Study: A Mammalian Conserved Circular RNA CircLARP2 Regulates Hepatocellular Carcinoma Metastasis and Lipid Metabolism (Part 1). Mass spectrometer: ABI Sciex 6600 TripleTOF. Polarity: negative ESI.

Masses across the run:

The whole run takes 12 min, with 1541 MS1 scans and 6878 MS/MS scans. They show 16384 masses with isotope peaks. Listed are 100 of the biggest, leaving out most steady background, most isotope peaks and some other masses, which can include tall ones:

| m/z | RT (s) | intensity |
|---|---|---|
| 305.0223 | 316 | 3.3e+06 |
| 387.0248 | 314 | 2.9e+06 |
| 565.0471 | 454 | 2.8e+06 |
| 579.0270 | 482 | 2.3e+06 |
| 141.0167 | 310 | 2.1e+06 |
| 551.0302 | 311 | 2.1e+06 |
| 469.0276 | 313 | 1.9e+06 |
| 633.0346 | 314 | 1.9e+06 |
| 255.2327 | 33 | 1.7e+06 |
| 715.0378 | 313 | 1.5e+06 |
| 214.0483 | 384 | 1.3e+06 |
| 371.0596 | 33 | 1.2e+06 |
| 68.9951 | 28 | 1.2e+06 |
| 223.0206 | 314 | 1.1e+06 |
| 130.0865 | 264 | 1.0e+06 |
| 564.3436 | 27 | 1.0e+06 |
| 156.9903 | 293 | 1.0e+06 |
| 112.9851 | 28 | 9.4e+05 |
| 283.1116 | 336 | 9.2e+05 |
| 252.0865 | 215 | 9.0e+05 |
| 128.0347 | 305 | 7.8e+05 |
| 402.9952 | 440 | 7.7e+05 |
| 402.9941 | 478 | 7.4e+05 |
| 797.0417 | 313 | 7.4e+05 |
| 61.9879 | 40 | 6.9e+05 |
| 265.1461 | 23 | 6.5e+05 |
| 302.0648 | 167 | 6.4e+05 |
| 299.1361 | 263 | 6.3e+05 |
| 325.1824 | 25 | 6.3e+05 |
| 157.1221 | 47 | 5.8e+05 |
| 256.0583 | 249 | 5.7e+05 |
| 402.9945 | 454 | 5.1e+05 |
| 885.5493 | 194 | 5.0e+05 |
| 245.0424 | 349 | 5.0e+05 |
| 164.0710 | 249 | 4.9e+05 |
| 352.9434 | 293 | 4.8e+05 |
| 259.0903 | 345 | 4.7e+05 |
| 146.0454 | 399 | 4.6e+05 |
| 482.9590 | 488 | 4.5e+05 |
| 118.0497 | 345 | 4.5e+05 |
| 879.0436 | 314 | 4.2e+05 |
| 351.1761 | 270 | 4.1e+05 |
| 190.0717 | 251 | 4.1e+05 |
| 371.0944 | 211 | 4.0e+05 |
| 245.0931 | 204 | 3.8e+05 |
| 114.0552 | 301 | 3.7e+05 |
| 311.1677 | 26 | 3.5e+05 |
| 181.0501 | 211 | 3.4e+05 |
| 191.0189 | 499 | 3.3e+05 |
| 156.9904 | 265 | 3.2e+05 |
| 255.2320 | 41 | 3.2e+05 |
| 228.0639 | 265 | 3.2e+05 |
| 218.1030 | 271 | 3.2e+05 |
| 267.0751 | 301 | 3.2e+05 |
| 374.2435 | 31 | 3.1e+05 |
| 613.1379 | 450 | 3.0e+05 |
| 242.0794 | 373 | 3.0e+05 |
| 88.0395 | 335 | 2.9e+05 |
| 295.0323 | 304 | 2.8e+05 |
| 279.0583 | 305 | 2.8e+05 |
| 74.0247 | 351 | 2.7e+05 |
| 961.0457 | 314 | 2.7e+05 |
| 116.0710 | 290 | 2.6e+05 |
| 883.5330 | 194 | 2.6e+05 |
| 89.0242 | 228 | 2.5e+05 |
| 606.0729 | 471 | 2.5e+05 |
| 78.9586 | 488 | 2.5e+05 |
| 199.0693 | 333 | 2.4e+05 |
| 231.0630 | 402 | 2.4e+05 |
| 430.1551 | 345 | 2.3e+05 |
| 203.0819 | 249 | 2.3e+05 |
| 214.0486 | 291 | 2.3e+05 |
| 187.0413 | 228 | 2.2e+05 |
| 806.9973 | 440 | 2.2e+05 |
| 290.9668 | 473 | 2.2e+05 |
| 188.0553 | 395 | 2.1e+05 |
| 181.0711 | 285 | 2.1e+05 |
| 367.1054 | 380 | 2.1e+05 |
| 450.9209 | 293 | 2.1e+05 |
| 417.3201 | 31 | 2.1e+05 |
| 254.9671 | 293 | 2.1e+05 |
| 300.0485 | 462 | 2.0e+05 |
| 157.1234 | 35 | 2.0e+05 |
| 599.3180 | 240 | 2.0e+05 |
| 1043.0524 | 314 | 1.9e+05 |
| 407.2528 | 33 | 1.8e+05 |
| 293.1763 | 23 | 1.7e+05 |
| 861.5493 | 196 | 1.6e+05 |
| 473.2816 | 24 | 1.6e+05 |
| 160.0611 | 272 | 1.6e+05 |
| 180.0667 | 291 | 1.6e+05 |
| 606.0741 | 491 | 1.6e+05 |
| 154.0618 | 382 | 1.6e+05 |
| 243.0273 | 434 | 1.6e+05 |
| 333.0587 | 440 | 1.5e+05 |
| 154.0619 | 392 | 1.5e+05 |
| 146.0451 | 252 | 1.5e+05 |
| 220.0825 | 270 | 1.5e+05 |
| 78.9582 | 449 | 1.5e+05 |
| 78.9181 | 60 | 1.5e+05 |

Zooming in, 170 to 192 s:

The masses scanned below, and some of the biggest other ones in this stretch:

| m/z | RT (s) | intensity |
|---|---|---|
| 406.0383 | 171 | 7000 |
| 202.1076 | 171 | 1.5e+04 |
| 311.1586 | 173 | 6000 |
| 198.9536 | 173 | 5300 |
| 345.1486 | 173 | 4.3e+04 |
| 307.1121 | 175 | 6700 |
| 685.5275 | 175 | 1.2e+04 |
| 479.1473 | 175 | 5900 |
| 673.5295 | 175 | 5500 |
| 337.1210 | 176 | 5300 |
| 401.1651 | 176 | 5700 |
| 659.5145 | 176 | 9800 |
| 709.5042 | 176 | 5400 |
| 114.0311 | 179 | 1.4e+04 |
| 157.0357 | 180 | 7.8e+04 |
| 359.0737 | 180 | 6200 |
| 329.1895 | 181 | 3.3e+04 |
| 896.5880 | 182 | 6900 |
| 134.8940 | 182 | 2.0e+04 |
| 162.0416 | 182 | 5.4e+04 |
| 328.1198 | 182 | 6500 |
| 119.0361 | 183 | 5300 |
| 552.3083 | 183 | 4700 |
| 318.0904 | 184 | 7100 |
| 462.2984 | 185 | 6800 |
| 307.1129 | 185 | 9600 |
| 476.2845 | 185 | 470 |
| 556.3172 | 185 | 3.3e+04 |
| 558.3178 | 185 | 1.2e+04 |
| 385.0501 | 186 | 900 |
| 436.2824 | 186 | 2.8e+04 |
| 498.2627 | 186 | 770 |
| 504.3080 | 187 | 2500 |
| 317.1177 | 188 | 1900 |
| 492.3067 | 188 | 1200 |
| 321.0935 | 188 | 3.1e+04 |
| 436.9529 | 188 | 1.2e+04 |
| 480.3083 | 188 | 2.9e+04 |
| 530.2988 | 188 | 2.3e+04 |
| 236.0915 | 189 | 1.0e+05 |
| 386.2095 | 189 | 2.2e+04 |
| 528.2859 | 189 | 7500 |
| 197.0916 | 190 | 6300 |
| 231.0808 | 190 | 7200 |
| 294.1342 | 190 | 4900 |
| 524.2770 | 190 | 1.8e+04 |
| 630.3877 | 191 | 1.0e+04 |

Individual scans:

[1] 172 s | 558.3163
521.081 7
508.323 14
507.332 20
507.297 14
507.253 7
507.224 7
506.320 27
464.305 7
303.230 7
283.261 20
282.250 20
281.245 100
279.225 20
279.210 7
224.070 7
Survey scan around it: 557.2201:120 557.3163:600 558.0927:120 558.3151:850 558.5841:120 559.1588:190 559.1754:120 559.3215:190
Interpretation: Tentative composition C28H48NO8S-. This ion alone may not settle the call. Some main peaks are unassigned, so the spectrum may be mixed.

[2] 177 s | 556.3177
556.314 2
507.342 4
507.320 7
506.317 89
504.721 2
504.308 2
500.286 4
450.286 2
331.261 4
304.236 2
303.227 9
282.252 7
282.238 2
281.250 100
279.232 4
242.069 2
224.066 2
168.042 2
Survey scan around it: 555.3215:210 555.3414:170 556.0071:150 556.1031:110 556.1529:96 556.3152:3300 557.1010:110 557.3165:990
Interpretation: A weak lead: LPC 18:1, C26H52NO7P, [M+Cl]-. Estimated probability 0.55.
Peaks:
- 556.314: C26H52ClNO7P- precursor
- 507.342: C26H52O7P- (loss of ClN)
- 500.286: C23H48ClNO6P- (loss of C3H4O)
- 281.250: C18H33O2-
- 279.232: C18H31O2-

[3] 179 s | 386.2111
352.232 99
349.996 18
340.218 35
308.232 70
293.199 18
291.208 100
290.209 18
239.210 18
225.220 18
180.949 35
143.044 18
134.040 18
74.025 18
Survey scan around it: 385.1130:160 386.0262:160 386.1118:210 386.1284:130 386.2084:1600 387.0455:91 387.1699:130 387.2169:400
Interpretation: Likely formula C18H33N3O4S ([M-H]-, ion C18H32N3O4S-). Estimated probability 0.85.
Peaks:
- 308.232: C17H30N3O2- (loss of CH2O2S)
- 291.208: C17H27N2O2- (loss of CH5NO2S)
- 290.209: C13H28N3O4- (loss of C5H4S)
- 134.040: C3H8N3OS-
- 74.025: C2H4NO2-

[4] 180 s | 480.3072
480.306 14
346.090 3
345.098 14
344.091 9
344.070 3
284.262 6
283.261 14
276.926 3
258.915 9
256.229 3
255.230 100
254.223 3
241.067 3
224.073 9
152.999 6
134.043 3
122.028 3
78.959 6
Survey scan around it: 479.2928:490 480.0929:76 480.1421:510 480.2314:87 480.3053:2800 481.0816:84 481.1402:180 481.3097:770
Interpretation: Tentative composition C23H47NO7P-. A better scan would help confirm this. Some main peaks are unassigned, so the spectrum may be mixed.

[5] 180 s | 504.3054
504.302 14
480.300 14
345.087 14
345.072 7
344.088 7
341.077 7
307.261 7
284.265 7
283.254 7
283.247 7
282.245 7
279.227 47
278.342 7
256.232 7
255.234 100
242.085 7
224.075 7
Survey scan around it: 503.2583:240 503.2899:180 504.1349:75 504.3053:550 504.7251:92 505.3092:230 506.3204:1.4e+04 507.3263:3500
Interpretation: Likely formula C25H48NO7P ([M-H]-, ion C25H47NO7P-). Estimated probability 0.82. Likely class: Glycerophospholipids. A better scan would help confirm this.
Peaks:
- 282.245: C17H32NO2-
- 255.234: C16H31O2-

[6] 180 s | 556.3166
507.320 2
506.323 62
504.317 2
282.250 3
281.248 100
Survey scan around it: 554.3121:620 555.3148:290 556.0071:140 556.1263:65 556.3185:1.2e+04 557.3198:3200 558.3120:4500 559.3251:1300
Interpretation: A weak lead: LPC 18:1, C26H52NO7P, [M+Cl]-. Estimated probability 0.56.
Peaks:
- 281.248: C18H33O2-

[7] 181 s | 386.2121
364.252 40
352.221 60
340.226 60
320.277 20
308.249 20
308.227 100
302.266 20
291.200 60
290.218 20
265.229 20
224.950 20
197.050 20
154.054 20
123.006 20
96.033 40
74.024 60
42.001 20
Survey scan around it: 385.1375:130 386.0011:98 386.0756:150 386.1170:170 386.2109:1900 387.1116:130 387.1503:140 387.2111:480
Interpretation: Likely formula C18H33N3O4S ([M-H]-, ion C18H32N3O4S-). Estimated probability 0.83. Likely class: Carboxylic acids and derivatives. A better scan would help confirm this.
Peaks:
- 352.221: C18H30N3O4- (loss of H2S)
- 340.226: C17H30N3O4- (loss of CH2S)
- 291.200: C15H31O3S- (loss of C3HN3O)
- 290.218: C15H32NO2S- (loss of C3N2O2)
- 265.229: C16H29N2O-
- 154.054: C4H12NO3S-
- 74.024: C2H4NO2-

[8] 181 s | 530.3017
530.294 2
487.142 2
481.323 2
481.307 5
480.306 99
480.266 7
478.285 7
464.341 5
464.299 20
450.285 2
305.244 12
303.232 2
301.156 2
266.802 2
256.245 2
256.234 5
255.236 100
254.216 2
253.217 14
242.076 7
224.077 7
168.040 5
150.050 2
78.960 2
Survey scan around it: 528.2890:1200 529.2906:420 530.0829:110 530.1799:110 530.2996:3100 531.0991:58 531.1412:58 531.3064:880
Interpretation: Ion formula C24H50ClNO7P-; adduct and structure open.

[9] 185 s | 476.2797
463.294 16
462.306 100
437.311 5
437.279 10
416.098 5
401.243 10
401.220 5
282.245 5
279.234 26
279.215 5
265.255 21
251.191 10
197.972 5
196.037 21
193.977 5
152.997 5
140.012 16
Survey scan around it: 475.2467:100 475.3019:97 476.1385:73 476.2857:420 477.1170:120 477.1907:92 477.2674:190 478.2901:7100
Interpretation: Lipid: LPE 18:2 (C23H44NO7P, [M-H]-).
Peaks:
- 282.245: C17H32NO2-
- 279.234: C18H31O2-
- 265.255: C18H33O-
- 196.037: C5H11NO5P-
- 152.997: C3H6O5P-
- 140.012: C2H7NO4P-

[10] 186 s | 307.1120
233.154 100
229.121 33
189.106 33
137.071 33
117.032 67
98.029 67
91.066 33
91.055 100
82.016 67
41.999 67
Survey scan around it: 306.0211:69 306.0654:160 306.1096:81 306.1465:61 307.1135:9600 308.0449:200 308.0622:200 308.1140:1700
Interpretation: Tentative composition C15H19N2O3S-. Estimated probability 0.57.
Peaks:
- 229.121: C15H17O2- (loss of H2N2OS)
- 137.071: C7H9N2O-
- 91.055: C7H7-
- 41.999: CNO-
Possible structures for C15H20N2O3S [M-H]- (probability):
- benzylpenilloic acid, CC1(C)SC(CNC(=O)Cc2ccccc2)NC1C(=O)O, p=0.46
- not listed, p=0.54

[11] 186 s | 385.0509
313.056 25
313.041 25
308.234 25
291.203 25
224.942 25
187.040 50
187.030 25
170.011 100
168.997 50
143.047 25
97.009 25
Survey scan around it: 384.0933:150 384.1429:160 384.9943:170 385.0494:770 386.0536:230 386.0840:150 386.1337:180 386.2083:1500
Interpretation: [M-H]- of C18H14N2O6S; best candidate, uncertain: Cc1ccc(N=Nc2c(O)c(C(=O)O)cc3ccccc23)c(S(=O)(=O)O)c1. Estimated probability 0.53.
Peaks:
- 313.056: C17H13O4S- (loss of CN2O2)
- 170.011: C6H4NO5-
- 168.997: C7H5O3S-
Possible structures for C18H14N2O6S [M-H]- (probability):
- Cc1ccc(N=Nc2c(O)c(C(=O)O)cc3ccccc23)c(S(=O)(=O)O)c1, p=0.53
- not listed, p=0.47

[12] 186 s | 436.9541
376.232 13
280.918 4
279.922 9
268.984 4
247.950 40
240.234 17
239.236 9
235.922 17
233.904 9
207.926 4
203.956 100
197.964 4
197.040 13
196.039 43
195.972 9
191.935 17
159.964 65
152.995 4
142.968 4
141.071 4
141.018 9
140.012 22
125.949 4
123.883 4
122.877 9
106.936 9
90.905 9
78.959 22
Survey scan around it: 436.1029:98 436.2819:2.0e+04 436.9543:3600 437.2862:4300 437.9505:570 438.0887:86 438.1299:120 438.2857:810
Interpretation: Likely inorganic or metal-containing ion. A better scan would help confirm this. Estimated probability 0.77. The spectrum may be mixed.

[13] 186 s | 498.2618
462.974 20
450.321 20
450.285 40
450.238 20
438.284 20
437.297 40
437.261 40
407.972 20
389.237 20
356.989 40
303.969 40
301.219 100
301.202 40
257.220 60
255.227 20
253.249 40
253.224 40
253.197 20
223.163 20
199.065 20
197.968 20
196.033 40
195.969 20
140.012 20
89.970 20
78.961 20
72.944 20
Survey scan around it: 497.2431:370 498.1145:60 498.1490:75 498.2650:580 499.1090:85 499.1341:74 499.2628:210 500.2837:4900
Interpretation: Appears at about the same time as scan 9, and the two masses fit one molecule, C23H44NO7P, as [M-H]- there and [M+Na-2H]- here. Going by this scan only: Fragments are those of a lysophosphatidylethanolamine. Mass fits LPE 20:5, C25H42NO7P, as [M-H]-.
Peaks:
- 450.238: C24H37NO5P- (loss of CH4O2)
- 301.219: C20H29O2-
- 253.197: C19H25-
- 140.012: C2H7NO4P-

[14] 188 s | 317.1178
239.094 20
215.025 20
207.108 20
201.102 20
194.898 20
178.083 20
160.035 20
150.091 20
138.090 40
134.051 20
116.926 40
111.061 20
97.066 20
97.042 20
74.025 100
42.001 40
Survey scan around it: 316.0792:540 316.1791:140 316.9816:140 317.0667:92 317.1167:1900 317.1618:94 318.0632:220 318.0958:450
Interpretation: By mass alone: 97.042 C4H5N2O-, 74.025 C2H4NO2-. Often a marker: 74.025 (glycinate); isomers are possible.

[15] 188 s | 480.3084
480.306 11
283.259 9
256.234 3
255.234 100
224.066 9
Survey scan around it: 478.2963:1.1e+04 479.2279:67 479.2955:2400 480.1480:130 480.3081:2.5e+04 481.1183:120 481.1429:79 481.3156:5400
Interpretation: Elutes with scan 8, whose fragments include this mass, so it may be a piece broken off in the ion source. Without that clue: Ion formula C23H47NO7P-; adduct and structure open. Estimated probability 1.00. Likely class: Glycerophospholipids.
Peaks:
- 480.306: C23H47NO7P- precursor
- 255.234: C16H31O2-

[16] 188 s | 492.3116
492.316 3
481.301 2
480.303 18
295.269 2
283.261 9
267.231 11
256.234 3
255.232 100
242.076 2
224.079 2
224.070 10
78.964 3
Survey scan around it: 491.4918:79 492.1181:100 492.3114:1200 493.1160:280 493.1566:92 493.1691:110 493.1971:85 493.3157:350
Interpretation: A weak lead: LPE 19:1, C24H48NO7P, [M-H]-. A better scan would help confirm this. Estimated probability 0.55.
Peaks:
- 267.231: C17H31O2-
- 255.232: C16H31O2-

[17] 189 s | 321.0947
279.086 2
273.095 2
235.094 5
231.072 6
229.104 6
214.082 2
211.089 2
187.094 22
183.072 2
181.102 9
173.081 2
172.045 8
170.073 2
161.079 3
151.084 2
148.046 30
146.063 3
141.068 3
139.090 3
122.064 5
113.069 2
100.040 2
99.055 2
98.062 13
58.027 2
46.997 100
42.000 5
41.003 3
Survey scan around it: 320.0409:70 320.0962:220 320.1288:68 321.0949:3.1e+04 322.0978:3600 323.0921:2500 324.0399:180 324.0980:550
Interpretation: Ion formula C12H21N2O4S2-; adduct and structure open. Estimated probability 0.99. Likely class: Carboxylic acids and derivatives.
Peaks:
- 235.094: C9H19N2OS2- (loss of C3H2O3)
- 231.072: C10H15O4S- (loss of C2H6N2S)
- 181.102: C6H17N2O2S-
- 172.045: C7H10NO2S-
- 122.064: C4H12NOS-
- 98.062: C5H8NO-
- 46.997: CH3S-
- 42.000: CNO-

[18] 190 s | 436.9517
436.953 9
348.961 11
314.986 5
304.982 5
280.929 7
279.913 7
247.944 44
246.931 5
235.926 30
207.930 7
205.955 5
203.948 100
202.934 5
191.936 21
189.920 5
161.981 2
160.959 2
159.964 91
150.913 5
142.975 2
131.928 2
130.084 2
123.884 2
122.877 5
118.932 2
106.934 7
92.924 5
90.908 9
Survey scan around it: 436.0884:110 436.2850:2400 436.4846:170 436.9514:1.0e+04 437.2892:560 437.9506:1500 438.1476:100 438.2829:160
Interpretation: Likely inorganic or metal-containing ion. Estimated probability 0.80.

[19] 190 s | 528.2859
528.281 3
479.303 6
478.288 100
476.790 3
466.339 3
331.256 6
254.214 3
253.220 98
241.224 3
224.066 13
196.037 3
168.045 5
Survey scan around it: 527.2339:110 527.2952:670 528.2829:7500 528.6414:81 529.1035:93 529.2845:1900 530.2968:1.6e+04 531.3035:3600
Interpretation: Tentative composition C24H48ClNO7P-.

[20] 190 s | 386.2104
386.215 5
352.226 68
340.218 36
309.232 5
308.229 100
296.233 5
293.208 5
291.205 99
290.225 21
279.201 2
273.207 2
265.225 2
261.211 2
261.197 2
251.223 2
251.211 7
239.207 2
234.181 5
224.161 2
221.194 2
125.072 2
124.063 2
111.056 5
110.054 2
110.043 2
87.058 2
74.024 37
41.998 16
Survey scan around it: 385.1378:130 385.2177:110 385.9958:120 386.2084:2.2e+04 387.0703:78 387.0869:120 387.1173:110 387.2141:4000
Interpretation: Likely formula C18H33N3O4S ([M-H]-, ion C18H32N3O4S-). Estimated probability 0.88. Likely class: Carboxylic acids and derivatives.
Peaks:
- 386.215: C18H32N3O4S- precursor
- 352.226: C18H30N3O4- (loss of H2S)
- 296.233: C16H30N3O2- (loss of C2H2O2S)
- 291.205: C17H27N2O2- (loss of CH5NO2S)
- 251.211: C15H27N2O-
- 234.181: C10H24N3O3-
- 111.056: C5H7N2O-
- 74.024: C2H4NO2-
- 41.998: CNO-

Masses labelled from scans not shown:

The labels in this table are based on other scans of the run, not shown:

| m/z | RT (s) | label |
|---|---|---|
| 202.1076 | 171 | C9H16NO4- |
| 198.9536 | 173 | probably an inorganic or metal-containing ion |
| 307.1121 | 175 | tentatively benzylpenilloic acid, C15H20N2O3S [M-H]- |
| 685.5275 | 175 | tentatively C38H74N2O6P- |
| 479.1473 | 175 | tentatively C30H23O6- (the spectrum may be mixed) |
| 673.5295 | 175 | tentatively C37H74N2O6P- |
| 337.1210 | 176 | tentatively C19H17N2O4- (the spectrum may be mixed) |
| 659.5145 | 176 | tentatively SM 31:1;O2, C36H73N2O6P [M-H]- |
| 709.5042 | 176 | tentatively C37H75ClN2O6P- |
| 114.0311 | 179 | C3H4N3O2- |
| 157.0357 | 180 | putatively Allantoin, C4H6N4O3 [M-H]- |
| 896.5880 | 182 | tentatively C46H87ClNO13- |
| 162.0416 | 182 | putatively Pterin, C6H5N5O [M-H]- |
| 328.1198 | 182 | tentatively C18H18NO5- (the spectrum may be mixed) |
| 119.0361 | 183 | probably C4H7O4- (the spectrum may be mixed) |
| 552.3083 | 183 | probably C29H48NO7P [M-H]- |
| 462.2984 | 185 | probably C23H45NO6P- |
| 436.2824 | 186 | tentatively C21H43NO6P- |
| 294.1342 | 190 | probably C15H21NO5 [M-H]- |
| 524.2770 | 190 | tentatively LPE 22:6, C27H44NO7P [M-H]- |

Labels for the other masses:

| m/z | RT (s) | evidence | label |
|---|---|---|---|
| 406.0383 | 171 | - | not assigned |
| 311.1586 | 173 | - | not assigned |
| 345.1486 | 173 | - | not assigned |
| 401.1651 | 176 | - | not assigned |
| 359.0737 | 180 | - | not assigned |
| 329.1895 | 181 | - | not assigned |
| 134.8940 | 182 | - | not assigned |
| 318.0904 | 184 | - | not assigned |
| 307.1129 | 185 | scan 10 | tentatively C15H19N2O3S- |
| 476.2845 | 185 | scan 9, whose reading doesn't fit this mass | not assigned |
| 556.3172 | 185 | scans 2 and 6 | tentatively LPC 18:1, C26H52NO7P [M+Cl]- |
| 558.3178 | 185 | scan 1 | tentatively C28H48NO8S- (the spectrum may be mixed) |
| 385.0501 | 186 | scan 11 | tentatively Cc1ccc(N=Nc2c(O)c(C(=O)O)cc3ccccc23)c(S(=O)(=O)O)c1, C18H14N2O6S [M-H]- |
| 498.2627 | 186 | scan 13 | LPE 20:5, C25H42NO7P [M-H]- |
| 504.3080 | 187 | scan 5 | probably C25H48NO7P [M-H]- |
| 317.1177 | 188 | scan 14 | not assigned |
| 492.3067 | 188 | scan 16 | tentatively LPE 19:1, C24H48NO7P [M-H]- |
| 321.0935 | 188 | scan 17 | C12H21N2O4S2- |
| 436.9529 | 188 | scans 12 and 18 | probably an inorganic or metal-containing ion |
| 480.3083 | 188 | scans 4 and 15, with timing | C23H47NO7P-, probably an in-source fragment of the molecule that gives 530.2988 (C24H50ClNO7P-) |
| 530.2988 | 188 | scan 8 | probably C24H50ClNO7P- |
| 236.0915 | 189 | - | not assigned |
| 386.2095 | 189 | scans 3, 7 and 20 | probably C18H33N3O4S [M-H]- |
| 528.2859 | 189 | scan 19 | tentatively C24H48ClNO7P- |
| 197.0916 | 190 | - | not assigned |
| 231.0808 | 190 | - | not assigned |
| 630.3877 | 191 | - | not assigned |